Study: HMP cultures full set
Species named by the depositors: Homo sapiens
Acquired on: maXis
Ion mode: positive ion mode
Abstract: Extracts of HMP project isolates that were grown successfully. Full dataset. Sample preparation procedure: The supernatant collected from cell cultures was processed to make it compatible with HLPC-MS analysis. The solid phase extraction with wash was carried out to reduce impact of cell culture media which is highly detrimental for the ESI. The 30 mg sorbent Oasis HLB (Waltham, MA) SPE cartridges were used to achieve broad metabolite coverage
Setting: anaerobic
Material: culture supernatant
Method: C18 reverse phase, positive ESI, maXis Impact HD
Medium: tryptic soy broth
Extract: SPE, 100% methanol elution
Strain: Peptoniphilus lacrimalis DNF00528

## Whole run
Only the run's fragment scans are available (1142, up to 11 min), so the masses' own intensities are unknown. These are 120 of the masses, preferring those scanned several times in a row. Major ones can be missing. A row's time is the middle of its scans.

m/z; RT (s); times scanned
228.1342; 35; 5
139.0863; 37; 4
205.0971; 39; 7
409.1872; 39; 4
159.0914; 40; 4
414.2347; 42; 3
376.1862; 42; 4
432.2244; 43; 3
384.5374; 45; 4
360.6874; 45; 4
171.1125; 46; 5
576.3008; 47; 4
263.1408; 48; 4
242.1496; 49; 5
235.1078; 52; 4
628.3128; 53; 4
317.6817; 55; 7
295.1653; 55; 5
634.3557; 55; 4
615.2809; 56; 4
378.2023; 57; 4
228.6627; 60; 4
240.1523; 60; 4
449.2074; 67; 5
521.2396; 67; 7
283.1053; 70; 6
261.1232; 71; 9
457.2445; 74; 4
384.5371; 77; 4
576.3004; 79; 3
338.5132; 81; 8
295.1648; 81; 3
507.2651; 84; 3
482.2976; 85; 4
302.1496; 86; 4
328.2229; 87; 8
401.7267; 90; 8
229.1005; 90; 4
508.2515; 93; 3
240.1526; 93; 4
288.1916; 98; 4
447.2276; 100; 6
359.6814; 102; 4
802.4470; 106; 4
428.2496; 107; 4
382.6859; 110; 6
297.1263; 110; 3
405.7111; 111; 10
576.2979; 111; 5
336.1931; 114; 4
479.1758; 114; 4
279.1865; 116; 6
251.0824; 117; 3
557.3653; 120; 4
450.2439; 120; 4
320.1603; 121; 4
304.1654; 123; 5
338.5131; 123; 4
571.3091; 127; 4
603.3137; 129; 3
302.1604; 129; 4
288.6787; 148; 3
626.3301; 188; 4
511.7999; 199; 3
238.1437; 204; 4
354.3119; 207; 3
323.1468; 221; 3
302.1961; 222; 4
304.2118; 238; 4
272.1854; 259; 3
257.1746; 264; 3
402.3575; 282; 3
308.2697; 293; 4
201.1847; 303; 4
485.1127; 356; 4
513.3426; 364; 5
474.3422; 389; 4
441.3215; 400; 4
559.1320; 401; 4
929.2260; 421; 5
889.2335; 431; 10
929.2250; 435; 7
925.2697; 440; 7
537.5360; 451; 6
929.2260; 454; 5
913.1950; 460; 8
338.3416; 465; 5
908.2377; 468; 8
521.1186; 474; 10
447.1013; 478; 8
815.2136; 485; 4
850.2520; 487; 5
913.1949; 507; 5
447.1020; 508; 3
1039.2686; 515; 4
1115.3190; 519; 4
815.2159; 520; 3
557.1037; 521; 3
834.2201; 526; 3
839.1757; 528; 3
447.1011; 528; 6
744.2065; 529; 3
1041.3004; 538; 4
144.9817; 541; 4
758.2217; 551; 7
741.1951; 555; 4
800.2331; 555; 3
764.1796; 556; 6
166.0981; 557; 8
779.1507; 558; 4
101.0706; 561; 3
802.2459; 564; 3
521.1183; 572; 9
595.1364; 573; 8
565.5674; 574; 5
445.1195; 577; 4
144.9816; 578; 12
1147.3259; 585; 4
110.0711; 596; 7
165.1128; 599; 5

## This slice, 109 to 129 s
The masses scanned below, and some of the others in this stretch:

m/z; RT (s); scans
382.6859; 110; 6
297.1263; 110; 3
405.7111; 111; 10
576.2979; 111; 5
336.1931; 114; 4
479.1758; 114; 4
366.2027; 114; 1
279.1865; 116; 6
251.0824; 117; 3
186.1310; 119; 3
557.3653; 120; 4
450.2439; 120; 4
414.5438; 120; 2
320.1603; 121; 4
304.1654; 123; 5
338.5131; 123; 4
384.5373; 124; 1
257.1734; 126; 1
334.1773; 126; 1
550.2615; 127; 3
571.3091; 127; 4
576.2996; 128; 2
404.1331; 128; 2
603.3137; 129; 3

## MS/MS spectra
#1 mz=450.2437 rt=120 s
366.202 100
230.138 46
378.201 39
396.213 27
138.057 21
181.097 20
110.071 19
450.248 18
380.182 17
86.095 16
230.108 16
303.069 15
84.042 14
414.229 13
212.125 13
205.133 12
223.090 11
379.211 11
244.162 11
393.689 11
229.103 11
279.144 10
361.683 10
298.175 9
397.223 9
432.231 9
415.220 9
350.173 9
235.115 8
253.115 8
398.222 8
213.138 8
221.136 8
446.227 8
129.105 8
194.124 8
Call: Neutral losses: 3 H2O to 396.213. By mass alone: 86.095 C5H12N+. No confident formula. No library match.

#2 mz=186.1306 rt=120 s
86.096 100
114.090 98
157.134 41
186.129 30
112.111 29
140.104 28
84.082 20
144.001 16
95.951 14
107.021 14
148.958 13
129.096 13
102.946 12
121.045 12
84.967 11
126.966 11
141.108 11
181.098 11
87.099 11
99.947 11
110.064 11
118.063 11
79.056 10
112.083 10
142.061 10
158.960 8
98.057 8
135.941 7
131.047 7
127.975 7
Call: By mass alone: 112.111 C7H14N+, 86.096 C5H12N+, 84.082 C5H10N+. No confident formula. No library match.

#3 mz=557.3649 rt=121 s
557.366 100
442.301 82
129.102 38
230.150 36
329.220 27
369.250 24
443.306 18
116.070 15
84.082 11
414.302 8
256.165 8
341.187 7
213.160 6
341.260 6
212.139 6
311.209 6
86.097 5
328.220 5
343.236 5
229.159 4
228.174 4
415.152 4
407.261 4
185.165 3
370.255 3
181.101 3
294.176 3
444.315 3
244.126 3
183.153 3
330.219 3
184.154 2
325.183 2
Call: Tentatively CCC(C)C(NC(=O)C(NC(=O)C(CCCCN)NC(=O)C(N)C(C)O)C(C)C)C(=O)N1CCCC1C(=O)O or a related isomer (C26H48N6O7, [M+H]+).
Possible structures for C26H48N6O7 [M+H]+ (probability): CCC(C)C(NC(=O)C(NC(=O)C(CCCCN)NC(=O)C(N)C(C)O)C(C)C)C(=O)N1CCCC1C(=O)O 0.16; other 0.84

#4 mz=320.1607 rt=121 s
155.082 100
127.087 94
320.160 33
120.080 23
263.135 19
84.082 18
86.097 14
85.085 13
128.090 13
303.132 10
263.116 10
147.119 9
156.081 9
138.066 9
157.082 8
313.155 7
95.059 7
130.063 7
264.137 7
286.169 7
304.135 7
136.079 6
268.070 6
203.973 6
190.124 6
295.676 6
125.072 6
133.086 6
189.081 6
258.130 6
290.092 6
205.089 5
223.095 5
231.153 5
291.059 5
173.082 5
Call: Neutral losses: NH3 to 303.132. Ion C16H22N3O4+, likely [M+H]+ of C16H21N3O4; structure open.
Possible structures for C16H21N3O4 [M+H]+ (probability): Gly-Pro-Phe, NCC(=O)N1CCCC1C(=O)NC(Cc1ccccc1)C(=O)O 0.14; NC(=O)C1CCN(C(=O)NC(Cc2ccccc2)C(=O)O)CC1 0.04; other 0.82

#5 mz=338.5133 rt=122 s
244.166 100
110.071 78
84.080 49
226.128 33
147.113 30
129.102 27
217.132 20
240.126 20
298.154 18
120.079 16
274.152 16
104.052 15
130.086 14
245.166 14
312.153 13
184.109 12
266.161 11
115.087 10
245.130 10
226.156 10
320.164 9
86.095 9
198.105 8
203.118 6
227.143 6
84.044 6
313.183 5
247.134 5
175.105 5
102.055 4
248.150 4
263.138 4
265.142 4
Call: By mass alone: 115.087 C5H11N2O+, 84.080 C5H10N+, 84.044 C4H6NO+. No confident formula. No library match.

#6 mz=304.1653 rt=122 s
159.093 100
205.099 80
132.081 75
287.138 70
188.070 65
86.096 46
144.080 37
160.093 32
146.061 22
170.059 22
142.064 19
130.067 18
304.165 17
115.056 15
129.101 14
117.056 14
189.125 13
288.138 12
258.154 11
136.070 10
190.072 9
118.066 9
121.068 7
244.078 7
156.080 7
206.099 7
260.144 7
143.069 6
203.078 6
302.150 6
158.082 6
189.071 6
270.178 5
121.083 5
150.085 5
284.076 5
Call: Neutral losses: NH3 to 287.138. Ion formula C16H22N3O3+; adduct and structure open. Likely class: Carboxylic acids and derivatives.

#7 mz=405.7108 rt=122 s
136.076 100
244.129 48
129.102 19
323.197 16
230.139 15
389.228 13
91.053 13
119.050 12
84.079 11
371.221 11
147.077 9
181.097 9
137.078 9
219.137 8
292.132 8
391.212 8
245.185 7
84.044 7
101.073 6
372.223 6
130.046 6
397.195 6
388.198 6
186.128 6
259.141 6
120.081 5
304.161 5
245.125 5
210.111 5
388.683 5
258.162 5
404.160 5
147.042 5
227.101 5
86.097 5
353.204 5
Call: By mass alone: 120.081 C8H10N+, 84.044 C4H6NO+. No confident formula. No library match.

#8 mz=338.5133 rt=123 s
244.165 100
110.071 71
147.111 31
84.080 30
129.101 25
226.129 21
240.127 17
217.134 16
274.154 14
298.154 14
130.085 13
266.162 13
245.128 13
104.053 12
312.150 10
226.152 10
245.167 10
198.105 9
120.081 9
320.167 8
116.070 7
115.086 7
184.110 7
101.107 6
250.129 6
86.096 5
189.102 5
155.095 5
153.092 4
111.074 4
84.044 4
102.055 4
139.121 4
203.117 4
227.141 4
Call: By mass alone: 120.081 C8H10N+, 116.070 C5H10NO2+, 115.086 C5H11N2O+, 101.107 C5H13N2+, 84.080 C5H10N+. No confident formula. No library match.

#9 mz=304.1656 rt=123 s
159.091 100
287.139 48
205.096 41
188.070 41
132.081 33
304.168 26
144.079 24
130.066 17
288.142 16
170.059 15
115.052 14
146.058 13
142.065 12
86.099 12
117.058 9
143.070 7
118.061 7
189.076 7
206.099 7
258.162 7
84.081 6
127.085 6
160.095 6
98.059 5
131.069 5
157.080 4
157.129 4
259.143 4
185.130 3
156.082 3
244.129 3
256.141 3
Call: Neutral losses: NH3 to 287.139. Tentatively tryptophylvaline, CC(C)C(NC(=O)C(N)Cc1c[nH]c2ccccc12)C(=O)O or a related isomer (C16H21N3O3, [M+H]+).

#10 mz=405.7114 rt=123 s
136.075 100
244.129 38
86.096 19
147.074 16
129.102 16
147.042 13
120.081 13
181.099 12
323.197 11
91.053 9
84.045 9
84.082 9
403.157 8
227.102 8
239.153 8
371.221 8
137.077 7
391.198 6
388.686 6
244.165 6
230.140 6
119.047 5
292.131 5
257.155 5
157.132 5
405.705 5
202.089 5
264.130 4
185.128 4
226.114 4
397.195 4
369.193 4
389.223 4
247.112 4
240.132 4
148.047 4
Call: By mass alone: 120.081 C8H10N+, 86.096 C5H12N+, 84.082 C5H10N+, 84.045 C4H6NO+. No confident formula. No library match.

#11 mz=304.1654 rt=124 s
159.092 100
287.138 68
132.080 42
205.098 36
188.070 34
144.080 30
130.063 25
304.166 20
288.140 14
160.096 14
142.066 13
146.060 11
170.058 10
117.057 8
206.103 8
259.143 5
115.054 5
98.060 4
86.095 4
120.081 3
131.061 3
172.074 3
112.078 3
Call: Neutral losses: NH3 to 287.138. Tentatively tryptophylvaline, CC(C)C(NC(=O)C(N)Cc1c[nH]c2ccccc12)C(=O)O or a related isomer (C16H21N3O3, [M+H]+). Likely class: Carboxylic acids and derivatives.

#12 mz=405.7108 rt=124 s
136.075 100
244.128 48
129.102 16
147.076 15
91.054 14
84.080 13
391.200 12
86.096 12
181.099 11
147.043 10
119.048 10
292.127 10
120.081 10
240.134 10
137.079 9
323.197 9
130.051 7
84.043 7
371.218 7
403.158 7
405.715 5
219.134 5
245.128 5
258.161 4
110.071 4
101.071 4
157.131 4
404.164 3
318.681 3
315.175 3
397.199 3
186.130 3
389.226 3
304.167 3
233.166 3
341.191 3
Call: By mass alone: 120.081 C8H10N+, 91.054 C7H7+, 86.096 C5H12N+, 84.080 C5H10N+. No confident formula. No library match.

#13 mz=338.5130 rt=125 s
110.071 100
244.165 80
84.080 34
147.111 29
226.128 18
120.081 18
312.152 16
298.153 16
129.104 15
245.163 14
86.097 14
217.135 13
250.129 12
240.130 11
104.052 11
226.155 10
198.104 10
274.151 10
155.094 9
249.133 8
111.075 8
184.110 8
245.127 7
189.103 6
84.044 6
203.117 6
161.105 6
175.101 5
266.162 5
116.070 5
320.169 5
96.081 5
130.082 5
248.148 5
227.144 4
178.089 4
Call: By mass alone: 120.081 C8H10N+, 116.070 C5H10NO2+, 86.097 C5H12N+, 84.080 C5H10N+, 84.044 C4H6NO+. No confident formula. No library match.

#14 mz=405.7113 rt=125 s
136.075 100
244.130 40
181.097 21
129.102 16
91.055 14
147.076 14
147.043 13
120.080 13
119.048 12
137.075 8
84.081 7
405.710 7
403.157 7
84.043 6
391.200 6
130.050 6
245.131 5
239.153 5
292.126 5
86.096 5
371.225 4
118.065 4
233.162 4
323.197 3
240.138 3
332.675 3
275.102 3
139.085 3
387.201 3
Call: By mass alone: 91.055 C7H7+, 84.081 C5H10N+. No confident formula. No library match.

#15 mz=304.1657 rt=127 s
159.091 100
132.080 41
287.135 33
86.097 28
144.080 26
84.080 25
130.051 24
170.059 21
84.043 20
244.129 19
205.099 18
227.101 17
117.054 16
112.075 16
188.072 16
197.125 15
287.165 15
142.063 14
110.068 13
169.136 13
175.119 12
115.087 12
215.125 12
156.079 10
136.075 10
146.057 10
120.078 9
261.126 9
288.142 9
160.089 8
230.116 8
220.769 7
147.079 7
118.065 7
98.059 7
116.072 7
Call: Ion C16H22N3O3+, likely [M+H]+ of C16H21N3O3; structure open.
Possible structures for C16H21N3O3 [M+H]+ (probability): tryptophylvaline, CC(C)C(NC(=O)C(N)Cc1c[nH]c2ccccc12)C(=O)O 0.21; Val-trp, CC(C)C(N)C(=O)NC(Cc1c[nH]c2ccccc12)C(=O)O 0.05; 2-(2-aminopentanoylamino)-3-(1H-indol-3-yl)propanoic acid, CCCC(N)C(=O)NC(Cc1c[nH]c2ccccc12)C(=O)O 0.04; COC(=O)C(C)(C)NC(=O)C(N)Cc1c[nH]c2ccccc12 (in silico) 0.03; CCCC(NC(=O)C(N)Cc1c[nH]c2ccccc12)C(=O)O (in silico) 0.03; other 0.64

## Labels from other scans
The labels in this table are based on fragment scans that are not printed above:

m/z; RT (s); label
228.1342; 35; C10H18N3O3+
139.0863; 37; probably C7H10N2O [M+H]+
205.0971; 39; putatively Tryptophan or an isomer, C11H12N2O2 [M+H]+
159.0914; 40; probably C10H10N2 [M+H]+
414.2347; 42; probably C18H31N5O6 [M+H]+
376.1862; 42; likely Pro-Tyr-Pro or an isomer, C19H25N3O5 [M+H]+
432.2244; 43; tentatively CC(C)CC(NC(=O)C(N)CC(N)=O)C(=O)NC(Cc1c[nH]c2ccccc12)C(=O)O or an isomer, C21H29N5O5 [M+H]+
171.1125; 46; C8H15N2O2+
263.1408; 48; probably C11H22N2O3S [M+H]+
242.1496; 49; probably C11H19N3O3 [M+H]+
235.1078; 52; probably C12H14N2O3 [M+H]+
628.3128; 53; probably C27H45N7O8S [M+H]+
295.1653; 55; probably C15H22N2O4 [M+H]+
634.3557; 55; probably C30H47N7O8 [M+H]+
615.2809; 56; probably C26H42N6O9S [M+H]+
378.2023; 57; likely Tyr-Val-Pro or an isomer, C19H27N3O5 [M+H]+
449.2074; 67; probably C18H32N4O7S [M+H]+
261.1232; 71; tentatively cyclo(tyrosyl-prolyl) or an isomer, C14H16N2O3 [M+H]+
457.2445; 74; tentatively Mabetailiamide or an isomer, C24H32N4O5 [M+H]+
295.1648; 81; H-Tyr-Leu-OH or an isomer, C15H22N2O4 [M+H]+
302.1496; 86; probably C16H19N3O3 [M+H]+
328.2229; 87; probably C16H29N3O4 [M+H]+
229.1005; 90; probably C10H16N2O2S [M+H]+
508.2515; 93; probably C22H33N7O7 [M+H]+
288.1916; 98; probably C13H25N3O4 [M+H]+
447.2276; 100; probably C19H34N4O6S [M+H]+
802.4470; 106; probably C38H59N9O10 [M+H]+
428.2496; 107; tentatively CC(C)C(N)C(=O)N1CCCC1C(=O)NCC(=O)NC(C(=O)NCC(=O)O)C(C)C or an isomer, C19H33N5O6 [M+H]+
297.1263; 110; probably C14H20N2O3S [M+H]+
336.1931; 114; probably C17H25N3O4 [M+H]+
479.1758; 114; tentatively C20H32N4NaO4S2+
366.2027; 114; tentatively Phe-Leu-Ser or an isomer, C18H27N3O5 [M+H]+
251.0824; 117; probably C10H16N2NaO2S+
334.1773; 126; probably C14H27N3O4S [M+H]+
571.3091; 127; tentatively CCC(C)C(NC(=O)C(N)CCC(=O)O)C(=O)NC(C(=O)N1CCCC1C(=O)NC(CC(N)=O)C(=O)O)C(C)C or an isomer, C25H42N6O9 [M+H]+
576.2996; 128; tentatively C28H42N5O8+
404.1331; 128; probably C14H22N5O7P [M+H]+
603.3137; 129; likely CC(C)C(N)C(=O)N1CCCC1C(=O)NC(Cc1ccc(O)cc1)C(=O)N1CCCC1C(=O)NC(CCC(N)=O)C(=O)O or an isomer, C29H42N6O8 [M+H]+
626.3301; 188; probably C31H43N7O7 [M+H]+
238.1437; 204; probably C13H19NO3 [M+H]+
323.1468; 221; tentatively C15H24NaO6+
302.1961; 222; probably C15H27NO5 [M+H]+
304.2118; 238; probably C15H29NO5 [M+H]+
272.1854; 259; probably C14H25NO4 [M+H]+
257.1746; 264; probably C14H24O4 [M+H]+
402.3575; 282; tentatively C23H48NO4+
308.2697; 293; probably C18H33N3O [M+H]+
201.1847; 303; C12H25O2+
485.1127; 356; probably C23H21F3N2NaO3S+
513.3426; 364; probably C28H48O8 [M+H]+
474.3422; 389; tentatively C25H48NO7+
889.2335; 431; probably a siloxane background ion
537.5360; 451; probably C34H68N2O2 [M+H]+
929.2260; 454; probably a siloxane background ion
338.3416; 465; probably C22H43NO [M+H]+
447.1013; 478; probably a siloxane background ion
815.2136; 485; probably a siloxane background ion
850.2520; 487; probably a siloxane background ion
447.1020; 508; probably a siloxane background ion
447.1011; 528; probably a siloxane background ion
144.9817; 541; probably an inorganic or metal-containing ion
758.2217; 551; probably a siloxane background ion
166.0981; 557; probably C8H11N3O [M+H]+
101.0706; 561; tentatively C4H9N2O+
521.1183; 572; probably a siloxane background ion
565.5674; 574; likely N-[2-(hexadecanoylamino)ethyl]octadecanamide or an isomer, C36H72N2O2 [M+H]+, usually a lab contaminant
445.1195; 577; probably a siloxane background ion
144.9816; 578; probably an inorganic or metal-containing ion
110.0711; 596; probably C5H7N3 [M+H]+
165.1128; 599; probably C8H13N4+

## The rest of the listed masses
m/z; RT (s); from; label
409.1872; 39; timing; probably [2M+H]+ of the molecule that gives 205.0971 (putatively Tryptophan or an isomer)
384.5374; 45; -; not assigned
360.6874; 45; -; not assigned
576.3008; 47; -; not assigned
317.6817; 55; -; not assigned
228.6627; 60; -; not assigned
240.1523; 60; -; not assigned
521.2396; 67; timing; probably [2M+H]+ of the molecule that gives 261.1232 (tentatively cyclo(tyrosyl-prolyl) or an isomer)
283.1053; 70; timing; probably [M+Na]+ of the molecule that gives 261.1232 (tentatively cyclo(tyrosyl-prolyl) or an isomer)
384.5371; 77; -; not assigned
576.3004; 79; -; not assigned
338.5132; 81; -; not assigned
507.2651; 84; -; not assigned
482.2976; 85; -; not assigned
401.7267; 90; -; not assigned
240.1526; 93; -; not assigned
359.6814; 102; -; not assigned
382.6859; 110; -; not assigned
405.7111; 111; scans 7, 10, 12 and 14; not assigned
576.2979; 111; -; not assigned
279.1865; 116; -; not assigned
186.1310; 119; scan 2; not assigned
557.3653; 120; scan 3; tentatively CCC(C)C(NC(=O)C(NC(=O)C(CCCCN)NC(=O)C(N)C(C)O)C(C)C)C(=O)N1CCCC1C(=O)O or an isomer, C26H48N6O7 [M+H]+
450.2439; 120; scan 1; not assigned
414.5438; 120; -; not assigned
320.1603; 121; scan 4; probably C16H21N3O4 [M+H]+
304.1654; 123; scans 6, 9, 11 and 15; tentatively tryptophylvaline or an isomer, C16H21N3O3 [M+H]+
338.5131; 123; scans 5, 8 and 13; not assigned
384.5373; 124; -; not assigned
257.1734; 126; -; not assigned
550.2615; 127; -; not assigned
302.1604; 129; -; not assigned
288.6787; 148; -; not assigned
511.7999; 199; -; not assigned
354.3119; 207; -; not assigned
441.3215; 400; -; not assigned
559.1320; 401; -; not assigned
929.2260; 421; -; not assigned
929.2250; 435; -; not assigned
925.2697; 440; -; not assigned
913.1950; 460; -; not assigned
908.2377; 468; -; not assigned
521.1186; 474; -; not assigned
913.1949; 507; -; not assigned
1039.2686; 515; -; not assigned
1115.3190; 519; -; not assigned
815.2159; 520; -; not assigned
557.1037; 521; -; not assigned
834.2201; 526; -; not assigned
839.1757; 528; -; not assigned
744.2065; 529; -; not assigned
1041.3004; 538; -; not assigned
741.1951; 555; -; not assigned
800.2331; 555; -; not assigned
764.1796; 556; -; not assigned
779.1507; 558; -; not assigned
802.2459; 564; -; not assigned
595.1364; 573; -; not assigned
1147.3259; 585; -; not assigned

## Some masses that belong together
- At 39 s, 2 masses probably come from one molecule, putatively Tryptophan or an isomer (C11H12N2O2): 205.0971 [M+H]+ and 409.1872 [2M+H]+.
- At 71 s, 3 masses probably come from one molecule, tentatively cyclo(tyrosyl-prolyl) or an isomer (C14H16N2O3): 261.1232 [M+H]+, 283.1053 [M+Na]+ and 521.2396 [2M+H]+.